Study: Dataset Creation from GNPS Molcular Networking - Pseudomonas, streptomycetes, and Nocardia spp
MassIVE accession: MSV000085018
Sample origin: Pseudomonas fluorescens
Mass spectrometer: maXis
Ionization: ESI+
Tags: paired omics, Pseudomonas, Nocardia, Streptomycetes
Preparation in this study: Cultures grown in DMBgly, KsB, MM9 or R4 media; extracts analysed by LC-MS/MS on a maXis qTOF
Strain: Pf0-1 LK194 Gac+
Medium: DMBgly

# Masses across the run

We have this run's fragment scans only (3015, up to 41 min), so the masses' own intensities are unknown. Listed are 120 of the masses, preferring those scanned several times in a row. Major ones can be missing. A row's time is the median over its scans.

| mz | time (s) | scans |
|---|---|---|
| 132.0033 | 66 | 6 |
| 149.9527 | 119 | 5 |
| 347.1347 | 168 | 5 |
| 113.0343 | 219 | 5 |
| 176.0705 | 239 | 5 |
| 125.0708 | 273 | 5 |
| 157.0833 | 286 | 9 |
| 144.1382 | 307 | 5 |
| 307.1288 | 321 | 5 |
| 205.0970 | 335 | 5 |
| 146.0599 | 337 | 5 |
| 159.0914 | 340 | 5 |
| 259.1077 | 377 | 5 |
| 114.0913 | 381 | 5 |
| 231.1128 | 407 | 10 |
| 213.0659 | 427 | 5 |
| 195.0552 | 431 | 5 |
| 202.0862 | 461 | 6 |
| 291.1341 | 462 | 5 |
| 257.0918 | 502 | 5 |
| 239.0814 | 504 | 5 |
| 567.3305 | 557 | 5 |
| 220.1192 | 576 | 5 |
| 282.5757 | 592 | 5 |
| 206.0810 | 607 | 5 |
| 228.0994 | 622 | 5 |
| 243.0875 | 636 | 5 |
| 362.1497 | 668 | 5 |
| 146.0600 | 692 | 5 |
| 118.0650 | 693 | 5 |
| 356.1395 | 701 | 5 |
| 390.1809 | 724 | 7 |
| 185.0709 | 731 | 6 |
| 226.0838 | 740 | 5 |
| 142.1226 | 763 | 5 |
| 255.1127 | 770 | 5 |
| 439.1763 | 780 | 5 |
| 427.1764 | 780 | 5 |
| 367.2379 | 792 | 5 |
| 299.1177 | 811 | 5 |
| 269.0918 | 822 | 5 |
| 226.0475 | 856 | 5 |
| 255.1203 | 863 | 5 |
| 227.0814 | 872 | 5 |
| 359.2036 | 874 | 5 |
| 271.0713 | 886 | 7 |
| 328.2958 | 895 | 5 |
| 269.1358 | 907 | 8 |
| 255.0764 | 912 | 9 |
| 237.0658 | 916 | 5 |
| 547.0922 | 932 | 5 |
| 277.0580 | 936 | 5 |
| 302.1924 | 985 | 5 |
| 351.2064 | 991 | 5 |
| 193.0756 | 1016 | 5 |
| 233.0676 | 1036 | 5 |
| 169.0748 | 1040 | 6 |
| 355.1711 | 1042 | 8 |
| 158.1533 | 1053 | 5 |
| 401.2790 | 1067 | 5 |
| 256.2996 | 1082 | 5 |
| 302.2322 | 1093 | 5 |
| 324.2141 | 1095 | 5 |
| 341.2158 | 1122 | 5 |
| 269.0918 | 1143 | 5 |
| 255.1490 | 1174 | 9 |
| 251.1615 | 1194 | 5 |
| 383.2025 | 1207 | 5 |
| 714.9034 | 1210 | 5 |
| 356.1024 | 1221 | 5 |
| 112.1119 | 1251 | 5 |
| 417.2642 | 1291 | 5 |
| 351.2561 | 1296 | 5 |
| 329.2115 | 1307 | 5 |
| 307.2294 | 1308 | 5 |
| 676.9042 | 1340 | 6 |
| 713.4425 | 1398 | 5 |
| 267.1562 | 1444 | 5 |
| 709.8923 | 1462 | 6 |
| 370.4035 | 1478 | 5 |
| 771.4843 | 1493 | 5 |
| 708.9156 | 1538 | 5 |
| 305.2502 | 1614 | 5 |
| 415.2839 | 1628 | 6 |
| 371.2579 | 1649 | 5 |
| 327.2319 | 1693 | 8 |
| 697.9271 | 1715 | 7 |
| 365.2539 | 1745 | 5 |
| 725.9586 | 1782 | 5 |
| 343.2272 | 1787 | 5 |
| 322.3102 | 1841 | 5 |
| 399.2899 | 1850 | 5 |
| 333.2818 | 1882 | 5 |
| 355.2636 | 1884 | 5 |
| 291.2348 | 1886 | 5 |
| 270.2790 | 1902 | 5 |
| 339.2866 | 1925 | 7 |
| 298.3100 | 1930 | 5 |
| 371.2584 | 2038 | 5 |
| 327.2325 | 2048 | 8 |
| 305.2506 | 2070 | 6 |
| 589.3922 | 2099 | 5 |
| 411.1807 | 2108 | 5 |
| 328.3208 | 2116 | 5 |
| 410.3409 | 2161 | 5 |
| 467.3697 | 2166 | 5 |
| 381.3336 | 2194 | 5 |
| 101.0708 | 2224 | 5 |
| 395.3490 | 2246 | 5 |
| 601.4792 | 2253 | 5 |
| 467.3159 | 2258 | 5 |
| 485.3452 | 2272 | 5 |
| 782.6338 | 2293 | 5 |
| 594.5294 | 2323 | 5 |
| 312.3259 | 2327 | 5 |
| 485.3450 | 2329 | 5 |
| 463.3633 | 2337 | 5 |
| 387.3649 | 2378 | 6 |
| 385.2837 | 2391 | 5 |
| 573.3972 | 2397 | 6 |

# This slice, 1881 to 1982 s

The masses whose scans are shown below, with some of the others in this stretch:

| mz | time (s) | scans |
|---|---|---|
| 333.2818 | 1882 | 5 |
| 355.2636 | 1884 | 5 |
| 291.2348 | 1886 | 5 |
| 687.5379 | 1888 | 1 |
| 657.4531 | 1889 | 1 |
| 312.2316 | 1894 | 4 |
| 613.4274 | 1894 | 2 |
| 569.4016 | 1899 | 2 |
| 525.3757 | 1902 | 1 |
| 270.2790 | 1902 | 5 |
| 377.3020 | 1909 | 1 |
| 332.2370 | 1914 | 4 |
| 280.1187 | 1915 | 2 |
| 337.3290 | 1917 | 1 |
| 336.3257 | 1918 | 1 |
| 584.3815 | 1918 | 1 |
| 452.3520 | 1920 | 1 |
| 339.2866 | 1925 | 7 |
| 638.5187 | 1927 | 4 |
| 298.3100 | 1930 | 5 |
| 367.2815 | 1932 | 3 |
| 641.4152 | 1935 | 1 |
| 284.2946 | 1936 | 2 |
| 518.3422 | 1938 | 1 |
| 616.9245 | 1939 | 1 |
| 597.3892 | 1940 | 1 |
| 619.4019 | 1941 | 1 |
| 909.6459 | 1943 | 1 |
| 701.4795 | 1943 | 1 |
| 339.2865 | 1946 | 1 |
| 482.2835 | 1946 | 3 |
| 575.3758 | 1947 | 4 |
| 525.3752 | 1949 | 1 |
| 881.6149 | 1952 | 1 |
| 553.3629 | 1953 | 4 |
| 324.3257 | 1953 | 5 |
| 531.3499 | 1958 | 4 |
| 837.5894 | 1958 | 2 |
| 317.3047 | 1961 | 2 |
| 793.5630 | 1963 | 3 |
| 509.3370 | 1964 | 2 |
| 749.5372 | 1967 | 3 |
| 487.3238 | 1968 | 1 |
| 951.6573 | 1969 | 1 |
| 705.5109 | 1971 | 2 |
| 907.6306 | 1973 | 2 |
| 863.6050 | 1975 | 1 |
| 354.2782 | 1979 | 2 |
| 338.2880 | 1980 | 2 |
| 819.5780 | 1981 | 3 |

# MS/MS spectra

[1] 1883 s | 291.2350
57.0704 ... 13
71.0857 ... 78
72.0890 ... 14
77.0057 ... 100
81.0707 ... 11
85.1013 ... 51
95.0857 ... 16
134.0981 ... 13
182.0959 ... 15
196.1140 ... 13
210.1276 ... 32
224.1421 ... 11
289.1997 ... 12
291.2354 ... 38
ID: C16H35O2S+; most likely C16H34O2S as [M+H]+. No structure assigned. Confidence 0.89.
Peak formulas, by exact mass:
- 291.2354 = C16H35O2S+ precursor
- 95.0857 = C7H11+
- 85.1013 = C6H13+
- 81.0707 = C6H9+
- 77.0057 = C2H5OS+
- 71.0857 = C5H11+
- 57.0704 = C4H9+

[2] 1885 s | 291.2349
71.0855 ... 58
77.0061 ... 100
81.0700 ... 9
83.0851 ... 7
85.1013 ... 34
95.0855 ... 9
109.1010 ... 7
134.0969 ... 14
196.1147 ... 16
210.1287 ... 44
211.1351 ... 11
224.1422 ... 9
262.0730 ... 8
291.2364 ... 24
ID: C16H35O2S+; most likely C16H34O2S as [M+H]+. No structure assigned. Confidence 0.89.
Peak formulas, by exact mass:
- 291.2364 = C16H35O2S+ precursor
- 109.1010 = C8H13+
- 95.0855 = C7H11+
- 85.1013 = C6H13+
- 83.0851 = C6H11+
- 81.0700 = C6H9+
- 77.0061 = C2H5OS+
- 71.0855 = C5H11+

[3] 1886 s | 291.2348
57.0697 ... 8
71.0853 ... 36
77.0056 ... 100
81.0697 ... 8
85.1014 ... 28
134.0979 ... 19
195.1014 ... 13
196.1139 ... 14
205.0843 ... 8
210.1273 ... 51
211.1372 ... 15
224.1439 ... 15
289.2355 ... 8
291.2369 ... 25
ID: C16H35O2S+; most likely C16H34O2S as [M+H]+. No structure assigned. Confidence 0.90.
Peak formulas, by exact mass:
- 291.2369 = C16H35O2S+ precursor
- 85.1014 = C6H13+
- 81.0697 = C6H9+
- 77.0056 = C2H5OS+
- 71.0853 = C5H11+
- 57.0697 = C4H9+

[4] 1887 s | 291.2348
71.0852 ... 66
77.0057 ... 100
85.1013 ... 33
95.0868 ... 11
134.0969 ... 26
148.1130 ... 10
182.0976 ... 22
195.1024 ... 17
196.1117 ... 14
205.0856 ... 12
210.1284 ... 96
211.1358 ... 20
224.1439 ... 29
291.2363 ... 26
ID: Small ions: 85.1013 C6H13+, 71.0852 C5H11+.

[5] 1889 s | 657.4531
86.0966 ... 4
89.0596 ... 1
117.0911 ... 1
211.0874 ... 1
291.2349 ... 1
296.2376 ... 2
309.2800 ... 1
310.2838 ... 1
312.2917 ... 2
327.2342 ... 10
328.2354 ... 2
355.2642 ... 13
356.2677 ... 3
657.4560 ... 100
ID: Small ions: 89.0596 C4H9O2+, 86.0966 C5H12N+.

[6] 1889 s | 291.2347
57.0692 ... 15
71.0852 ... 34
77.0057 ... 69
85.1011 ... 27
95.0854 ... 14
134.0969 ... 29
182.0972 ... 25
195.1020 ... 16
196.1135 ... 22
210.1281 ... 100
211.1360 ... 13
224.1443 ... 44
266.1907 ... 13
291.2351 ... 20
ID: C16H35O2S+; most likely C16H34O2S as [M+H]+. No structure assigned. Much of the strong signal is not assigned to this ion.

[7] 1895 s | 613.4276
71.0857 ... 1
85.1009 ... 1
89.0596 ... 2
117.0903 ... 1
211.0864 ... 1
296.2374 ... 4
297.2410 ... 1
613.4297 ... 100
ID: Small ions: 89.0596 C4H9O2+, 85.1009 C6H13+, 71.0857 C5H11+.

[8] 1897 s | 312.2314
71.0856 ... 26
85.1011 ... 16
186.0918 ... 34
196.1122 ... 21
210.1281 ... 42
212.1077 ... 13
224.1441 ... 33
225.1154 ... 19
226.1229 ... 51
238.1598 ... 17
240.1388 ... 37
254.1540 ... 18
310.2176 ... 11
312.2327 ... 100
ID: C21H30NO+; most likely C21H29NO as [M+H]+. No structure assigned. Confidence 0.96.
Peak formulas, by exact mass:
- 312.2327 = C21H30NO+ precursor
- 254.1540 = C17H20NO+
- 240.1388 = C16H18NO+
- 238.1598 = C17H20N+
- 226.1229 = C15H16NO+
- 224.1441 = C16H18N+
- 212.1077 = C14H14NO+
- 210.1281 = C15H16N+
- 196.1122 = C14H14N+
- 186.0918 = C12H12NO+
- 85.1011 = C6H13+
- 71.0856 = C5H11+

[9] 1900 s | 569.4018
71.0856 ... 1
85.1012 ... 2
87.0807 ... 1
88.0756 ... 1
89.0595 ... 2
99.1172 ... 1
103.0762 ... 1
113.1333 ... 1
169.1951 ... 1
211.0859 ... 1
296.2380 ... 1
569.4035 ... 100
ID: Small ions: 169.1951 C12H25+, 113.1333 C8H17+, 103.0762 C5H11O2+, 99.1172 C7H15+, 89.0595 C4H9O2+, 88.0756 C4H10NO+, 87.0807 C5H11O+, 85.1012 C6H13+, 71.0856 C5H11+.

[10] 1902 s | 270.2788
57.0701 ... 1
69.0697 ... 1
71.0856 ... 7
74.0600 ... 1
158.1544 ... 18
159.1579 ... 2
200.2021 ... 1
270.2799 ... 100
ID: C17H36NO+; most likely C17H35NO as [M+H]+. No structure assigned. Confidence 0.94.
Structure candidates for C17H35NO [M+H]+, most likely first:
- N,N-bis(2-ethylhexyl)formamide, CCCCC(CC)CN(C=O)CC(CC)CCCC (0.14)
- N,N-dioctylformamide, CCCCCCCCN(C=O)CCCCCCCC (0.06)
- N-octylnonanamide, CCCCCCCCNC(=O)CCCCCCCC (0.04)
- none of these (0.76)
Peak formulas, by exact mass:
- 270.2799 = C17H36NO+ precursor
- 200.2021 = C12H26NO+
- 158.1544 = C9H20NO+
- 74.0600 = C3H8NO+
- 71.0856 = C5H11+
- 69.0697 = C5H9+
- 57.0701 = C4H9+

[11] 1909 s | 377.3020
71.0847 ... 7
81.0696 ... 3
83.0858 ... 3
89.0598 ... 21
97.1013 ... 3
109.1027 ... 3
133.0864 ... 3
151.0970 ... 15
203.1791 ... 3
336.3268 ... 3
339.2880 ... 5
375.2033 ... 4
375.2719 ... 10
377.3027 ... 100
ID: Small ions: 133.0864 C6H13O3+, 97.1013 C7H13+, 89.0598 C4H9O2+, 83.0858 C6H11+, 81.0696 C6H9+.

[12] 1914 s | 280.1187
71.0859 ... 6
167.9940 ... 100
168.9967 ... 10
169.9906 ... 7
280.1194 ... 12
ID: C15H22NS2+; most likely C15H21NS2 as [M+H]+. No structure assigned. Confidence 0.72.
Structure candidates for C15H21NS2 [M+H]+, most likely first:
- CCCCCCC(C)Sc1nc2ccccc2s1 (in silico) (0.06)
- 2-octylsulfanyl-1,3-benzothiazole, CCCCCCCCSc1nc2ccccc2s1 (in silico) (0.06)
- 2-(2-ethylhexylsulfanyl)-1,3-benzothiazole, CCCCC(CC)CSc1nc2ccccc2s1 (0.04)
- none of these (0.84)
Peak formulas, by exact mass:
- 280.1194 = C15H22NS2+ precursor
- 167.9940 = C7H6NS2+
- 71.0859 = C5H11+

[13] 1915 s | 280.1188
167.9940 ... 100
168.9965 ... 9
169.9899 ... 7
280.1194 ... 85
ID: C15H22NS2+; most likely C15H21NS2 as [M+H]+. No structure assigned. Confidence 0.72.
Structure candidates for C15H21NS2 [M+H]+, most likely first:
- CCCCCCC(C)Sc1nc2ccccc2s1 (in silico) (0.06)
- 2-octylsulfanyl-1,3-benzothiazole, CCCCCCCCSc1nc2ccccc2s1 (in silico) (0.06)
- 2-(2-ethylhexylsulfanyl)-1,3-benzothiazole, CCCCC(CC)CSc1nc2ccccc2s1 (0.04)
- none of these (0.84)
Peak formulas, by exact mass:
- 280.1194 = C15H22NS2+ precursor
- 167.9940 = C7H6NS2+

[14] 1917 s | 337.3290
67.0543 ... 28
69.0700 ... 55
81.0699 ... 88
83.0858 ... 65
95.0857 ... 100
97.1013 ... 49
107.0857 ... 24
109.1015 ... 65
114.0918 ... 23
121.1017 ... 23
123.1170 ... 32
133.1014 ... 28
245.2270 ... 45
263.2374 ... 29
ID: A weak lead: FA 22:2 amide, C22H41NO, [M+H]+. What was isolated is the M+1 isotope of that ion. Confidence 0.61.

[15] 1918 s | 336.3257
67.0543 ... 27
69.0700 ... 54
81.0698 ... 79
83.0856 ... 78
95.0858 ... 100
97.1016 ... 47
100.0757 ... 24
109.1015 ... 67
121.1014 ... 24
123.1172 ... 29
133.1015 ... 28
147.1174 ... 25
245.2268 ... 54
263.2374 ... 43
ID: Composition C22H42NO+; not identified further. Confidence 0.97.
Peak formulas, by exact mass:
- 263.2374 = C18H31O+
- 147.1174 = C11H15+
- 133.1015 = C10H13+
- 123.1172 = C9H15+
- 121.1014 = C9H13+
- 109.1015 = C8H13+
- 100.0757 = C5H10NO+
- 97.1016 = C7H13+
- 95.0858 = C7H11+
- 83.0856 = C6H11+
- 81.0698 = C6H9+
- 69.0700 = C5H9+
- 67.0543 = C5H7+

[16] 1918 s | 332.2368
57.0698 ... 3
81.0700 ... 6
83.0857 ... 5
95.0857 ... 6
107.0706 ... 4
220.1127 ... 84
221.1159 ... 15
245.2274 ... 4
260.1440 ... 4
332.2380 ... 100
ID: C24H30N+; most likely C24H29N as [M+H]+. No structure assigned. Confidence 0.96.
Structure candidates for C24H29N [M+H]+, most likely first:
- N-[4-(2,4,4-trimethylpentan-2-yl)phenyl]naphthalen-1-amine, CC(C)(C)CC(C)(C)c1ccc(Nc2cccc3ccccc23)cc1 (0.18)
- none of these (0.82)
Peak formulas, by exact mass:
- 332.2380 = C24H30N+ precursor
- 260.1440 = C19H18N+
- 220.1127 = C16H14N+
- 95.0857 = C7H11+
- 83.0857 = C6H11+
- 81.0700 = C6H9+
- 57.0698 = C4H9+

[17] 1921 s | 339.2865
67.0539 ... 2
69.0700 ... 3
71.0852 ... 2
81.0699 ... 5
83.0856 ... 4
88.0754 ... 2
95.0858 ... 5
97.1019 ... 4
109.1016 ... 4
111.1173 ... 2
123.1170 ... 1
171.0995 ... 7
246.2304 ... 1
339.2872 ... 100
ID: Small ions: 123.1170 C9H15+, 111.1173 C8H15+, 109.1016 C8H13+, 97.1019 C7H13+, 95.0858 C7H11+, 88.0754 C4H10NO+, 83.0856 C6H11+, 81.0699 C6H9+, 71.0852 C5H11+, 69.0700 C5H9+, 67.0539 C5H7+.

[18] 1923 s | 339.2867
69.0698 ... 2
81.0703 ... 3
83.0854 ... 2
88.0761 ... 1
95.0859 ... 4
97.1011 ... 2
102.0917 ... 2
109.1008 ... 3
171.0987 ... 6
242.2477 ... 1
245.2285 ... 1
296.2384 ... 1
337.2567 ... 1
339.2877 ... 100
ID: Small ions: 109.1008 C8H13+, 102.0917 C5H12NO+, 97.1011 C7H13+, 95.0859 C7H11+, 88.0761 C4H10NO+, 83.0854 C6H11+, 81.0703 C6H9+, 69.0698 C5H9+.

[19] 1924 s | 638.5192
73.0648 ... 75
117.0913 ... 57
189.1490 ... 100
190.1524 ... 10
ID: Ion formula probably C34H72NO9+. Confidence 0.68.
Peak formulas, by exact mass:
- 189.1490 = C10H21O3+
- 117.0913 = C6H13O2+
- 73.0648 = C4H9O+

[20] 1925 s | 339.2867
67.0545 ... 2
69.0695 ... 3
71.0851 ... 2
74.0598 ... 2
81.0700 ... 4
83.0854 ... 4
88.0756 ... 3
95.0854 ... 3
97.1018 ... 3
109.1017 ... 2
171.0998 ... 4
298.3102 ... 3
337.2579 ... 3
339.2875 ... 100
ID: Small ions: 109.1017 C8H13+, 97.1018 C7H13+, 95.0854 C7H11+, 88.0756 C4H10NO+, 83.0854 C6H11+, 81.0700 C6H9+, 74.0598 C3H8NO+, 71.0851 C5H11+, 69.0695 C5H9+, 67.0545 C5H7+.

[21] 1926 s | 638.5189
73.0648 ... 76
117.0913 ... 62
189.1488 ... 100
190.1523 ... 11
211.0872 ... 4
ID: Ion formula probably C34H72NO9+. Confidence 0.68.
Peak formulas, by exact mass:
- 189.1488 = C10H21O3+
- 117.0913 = C6H13O2+
- 73.0648 = C4H9O+

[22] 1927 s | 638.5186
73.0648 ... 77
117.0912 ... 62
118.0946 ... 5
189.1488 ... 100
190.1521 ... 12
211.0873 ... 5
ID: Ion formula probably C34H72NO9+. Confidence 0.68.
Peak formulas, by exact mass:
- 189.1488 = C10H21O3+
- 117.0912 = C6H13O2+
- 73.0648 = C4H9O+

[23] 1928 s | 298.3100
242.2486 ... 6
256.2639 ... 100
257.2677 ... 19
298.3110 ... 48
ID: C19H40NO+; most likely C19H39NO as [M+H]+. No structure assigned. Confidence 0.99. Likely class: Fatty Acyls.
Structure candidates for C19H39NO [M+H]+, most likely first:
- Hexadecanoic acid propylamide, CCCCCCCCCCCCCCCC(=O)NCCC (0.15)
- Palmitoylisopropylamide, CCCCCCCCCCCCCCCC(=O)NC(C)C (0.09)
- none of these (0.76)
Peak formulas, by exact mass:
- 298.3110 = C19H40NO+ precursor
- 256.2639 = C16H34NO+
- 242.2486 = C15H32NO+

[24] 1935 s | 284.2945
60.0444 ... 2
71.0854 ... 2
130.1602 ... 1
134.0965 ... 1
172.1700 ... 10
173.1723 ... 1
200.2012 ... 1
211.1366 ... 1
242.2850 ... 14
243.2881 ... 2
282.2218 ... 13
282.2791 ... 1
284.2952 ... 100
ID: C18H38NO+; most likely C18H37NO as [M+H]+. No structure assigned. Confidence 0.99.
Structure candidates for C18H37NO [M+H]+, most likely first:
- N,N-dioctylacetamide, CCCCCCCCN(CCCCCCCC)C(C)=O (0.12)
- none of these (0.88)
Peak formulas, by exact mass:
- 284.2952 = C18H38NO+ precursor
- 242.2850 = C16H36N+
- 200.2012 = C12H26NO+
- 172.1700 = C10H22NO+
- 130.1602 = C8H20N+
- 71.0854 = C5H11+
- 60.0444 = C2H6NO+

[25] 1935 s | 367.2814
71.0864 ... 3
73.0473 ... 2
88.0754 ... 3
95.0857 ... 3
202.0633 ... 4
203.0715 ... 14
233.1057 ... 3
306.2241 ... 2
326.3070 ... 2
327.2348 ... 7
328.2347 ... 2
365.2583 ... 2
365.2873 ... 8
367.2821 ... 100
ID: Small ions: 95.0857 C7H11+, 88.0754 C4H10NO+, 71.0864 C5H11+.

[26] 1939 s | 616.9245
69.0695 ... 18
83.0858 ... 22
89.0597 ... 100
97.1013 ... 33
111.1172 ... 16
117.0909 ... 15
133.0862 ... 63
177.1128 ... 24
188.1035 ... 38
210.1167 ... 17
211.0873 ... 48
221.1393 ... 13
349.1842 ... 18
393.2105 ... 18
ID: Small ions: 133.0862 C6H13O3+, 111.1172 C8H15+, 97.1013 C7H13+, 89.0597 C4H9O2+, 83.0858 C6H11+, 69.0695 C5H9+.

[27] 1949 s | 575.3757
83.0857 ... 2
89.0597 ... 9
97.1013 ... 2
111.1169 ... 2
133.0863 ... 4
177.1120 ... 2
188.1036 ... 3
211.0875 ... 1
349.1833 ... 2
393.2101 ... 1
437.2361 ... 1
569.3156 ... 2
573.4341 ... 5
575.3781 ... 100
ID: C28H56NaO10+; most likely C28H56O10 as [M+Na]+. No structure assigned. Confidence 0.91.
Peak formulas, by exact mass:
- 575.3781 = C28H56NaO10+ precursor
- 437.2361 = C18H38NaO10+
- 393.2101 = C16H34NaO9+
- 349.1833 = C14H30NaO8+
- 177.1120 = C8H17O4+
- 133.0863 = C6H13O3+
- 111.1169 = C8H15+
- 97.1013 = C7H13+
- 89.0597 = C4H9O2+
- 83.0857 = C6H11+

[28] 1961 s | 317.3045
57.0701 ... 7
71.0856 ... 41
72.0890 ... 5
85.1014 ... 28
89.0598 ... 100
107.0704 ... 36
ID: C19H41O3+; most likely C19H40O3 as [M+H]+. No structure assigned. Confidence 0.93.
Structure candidates for C19H40O3 [M+H]+, most likely first:
- 2-(2-pentadecoxyethoxy)ethanol, CCCCCCCCCCCCCCCOCCOCCO (0.25)
- CC(C)CCCCCCCCCCCCOCCOCCO (in silico) (0.04)
- 2-[2-(3,7,11-trimethyldodecoxy)ethoxy]ethanol, CC(C)CCCC(C)CCCC(C)CCOCCOCCO (0.03)
- none of these (0.68)
Peak formulas, by exact mass:
- 107.0704 = C4H11O3+
- 85.1014 = C6H13+
- 71.0856 = C5H11+
- 57.0701 = C4H9+

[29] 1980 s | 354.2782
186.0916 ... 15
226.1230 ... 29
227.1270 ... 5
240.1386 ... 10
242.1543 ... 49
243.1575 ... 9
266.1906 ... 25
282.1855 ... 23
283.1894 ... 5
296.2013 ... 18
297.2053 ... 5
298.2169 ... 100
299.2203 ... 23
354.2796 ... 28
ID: C24H36NO+; most likely C24H35NO as [M+H]+. No structure assigned. Confidence 0.82.
Peak formulas, by exact mass:
- 354.2796 = C24H36NO+ precursor
- 298.2169 = C20H28NO+
- 296.2013 = C20H26NO+
- 282.1855 = C19H24NO+
- 266.1906 = C19H24N+
- 242.1543 = C16H20NO+
- 240.1386 = C16H18NO+
- 226.1230 = C15H16NO+
- 186.0916 = C12H12NO+

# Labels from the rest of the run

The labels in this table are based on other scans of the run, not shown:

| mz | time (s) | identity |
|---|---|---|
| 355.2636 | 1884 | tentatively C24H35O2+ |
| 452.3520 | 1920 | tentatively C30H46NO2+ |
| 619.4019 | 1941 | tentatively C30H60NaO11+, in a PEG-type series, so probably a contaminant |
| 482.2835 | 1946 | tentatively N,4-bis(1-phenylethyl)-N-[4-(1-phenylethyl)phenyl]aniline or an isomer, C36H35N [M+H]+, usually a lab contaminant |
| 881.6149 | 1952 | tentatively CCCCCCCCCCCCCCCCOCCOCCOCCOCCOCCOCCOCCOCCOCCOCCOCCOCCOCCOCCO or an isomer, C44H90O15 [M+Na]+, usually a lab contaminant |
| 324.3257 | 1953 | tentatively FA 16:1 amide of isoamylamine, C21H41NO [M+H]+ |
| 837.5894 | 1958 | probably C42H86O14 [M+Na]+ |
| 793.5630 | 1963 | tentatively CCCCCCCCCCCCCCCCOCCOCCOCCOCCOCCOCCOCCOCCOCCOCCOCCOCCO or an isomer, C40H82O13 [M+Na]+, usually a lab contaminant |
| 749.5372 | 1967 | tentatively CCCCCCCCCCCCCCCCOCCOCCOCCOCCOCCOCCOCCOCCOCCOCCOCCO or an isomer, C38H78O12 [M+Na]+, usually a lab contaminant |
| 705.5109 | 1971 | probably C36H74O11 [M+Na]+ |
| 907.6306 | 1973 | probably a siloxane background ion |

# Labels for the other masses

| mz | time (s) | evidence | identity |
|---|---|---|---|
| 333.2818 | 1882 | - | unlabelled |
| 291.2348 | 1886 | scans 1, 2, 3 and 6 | probably C16H34O2S [M+H]+ |
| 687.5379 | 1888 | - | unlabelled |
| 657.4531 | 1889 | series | probably an ethoxylated polymer, in a series with steps of C2H4O |
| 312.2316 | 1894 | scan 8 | probably C21H29NO [M+H]+ |
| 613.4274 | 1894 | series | probably an ethoxylated polymer, in a series with steps of C2H4O |
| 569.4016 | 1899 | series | probably an ethoxylated polymer, in a series with steps of C2H4O |
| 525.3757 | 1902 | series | probably an ethoxylated polymer, in a series with steps of C2H4O |
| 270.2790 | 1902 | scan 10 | probably C17H35NO [M+H]+ |
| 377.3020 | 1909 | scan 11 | unlabelled |
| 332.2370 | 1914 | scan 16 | probably C24H29N [M+H]+ |
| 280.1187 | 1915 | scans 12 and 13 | probably C15H21NS2 [M+H]+ |
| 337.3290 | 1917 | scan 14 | perhaps an isotope peak of C22H42NO+ |
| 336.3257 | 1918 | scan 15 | C22H42NO+ |
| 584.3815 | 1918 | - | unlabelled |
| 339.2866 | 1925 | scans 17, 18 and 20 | unlabelled |
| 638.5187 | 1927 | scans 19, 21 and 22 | tentatively C34H72NO9+ |
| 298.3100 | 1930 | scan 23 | probably C19H39NO [M+H]+ |
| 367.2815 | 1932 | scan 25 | unlabelled |
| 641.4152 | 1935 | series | probably an ethoxylated polymer, in a series with steps of C2H4O |
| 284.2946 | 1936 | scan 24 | probably C18H37NO [M+H]+ |
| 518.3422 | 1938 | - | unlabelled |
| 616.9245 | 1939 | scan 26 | unlabelled |
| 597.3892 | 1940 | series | probably an ethoxylated polymer, in a series with steps of C2H4O |
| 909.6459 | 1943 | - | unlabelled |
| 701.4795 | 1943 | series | probably an ethoxylated polymer, in a series with steps of C2H4O |
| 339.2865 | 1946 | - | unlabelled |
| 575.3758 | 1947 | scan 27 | probably C28H56O10 [M+Na]+, in a PEG-type series, so probably a contaminant |
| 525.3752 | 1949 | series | probably an ethoxylated polymer, in a series with steps of C2H4O |
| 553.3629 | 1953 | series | probably an ethoxylated polymer, in a series with steps of C2H4O |
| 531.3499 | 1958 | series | probably an ethoxylated polymer, in a series with steps of C2H4O |
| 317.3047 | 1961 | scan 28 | probably C19H40O3 [M+H]+ |
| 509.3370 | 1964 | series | probably an ethoxylated polymer, in a series with steps of C2H4O |
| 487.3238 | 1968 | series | probably an ethoxylated polymer, in a series with steps of C2H4O |
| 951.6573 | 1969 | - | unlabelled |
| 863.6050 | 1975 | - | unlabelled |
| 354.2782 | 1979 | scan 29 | probably C24H35NO [M+H]+ |
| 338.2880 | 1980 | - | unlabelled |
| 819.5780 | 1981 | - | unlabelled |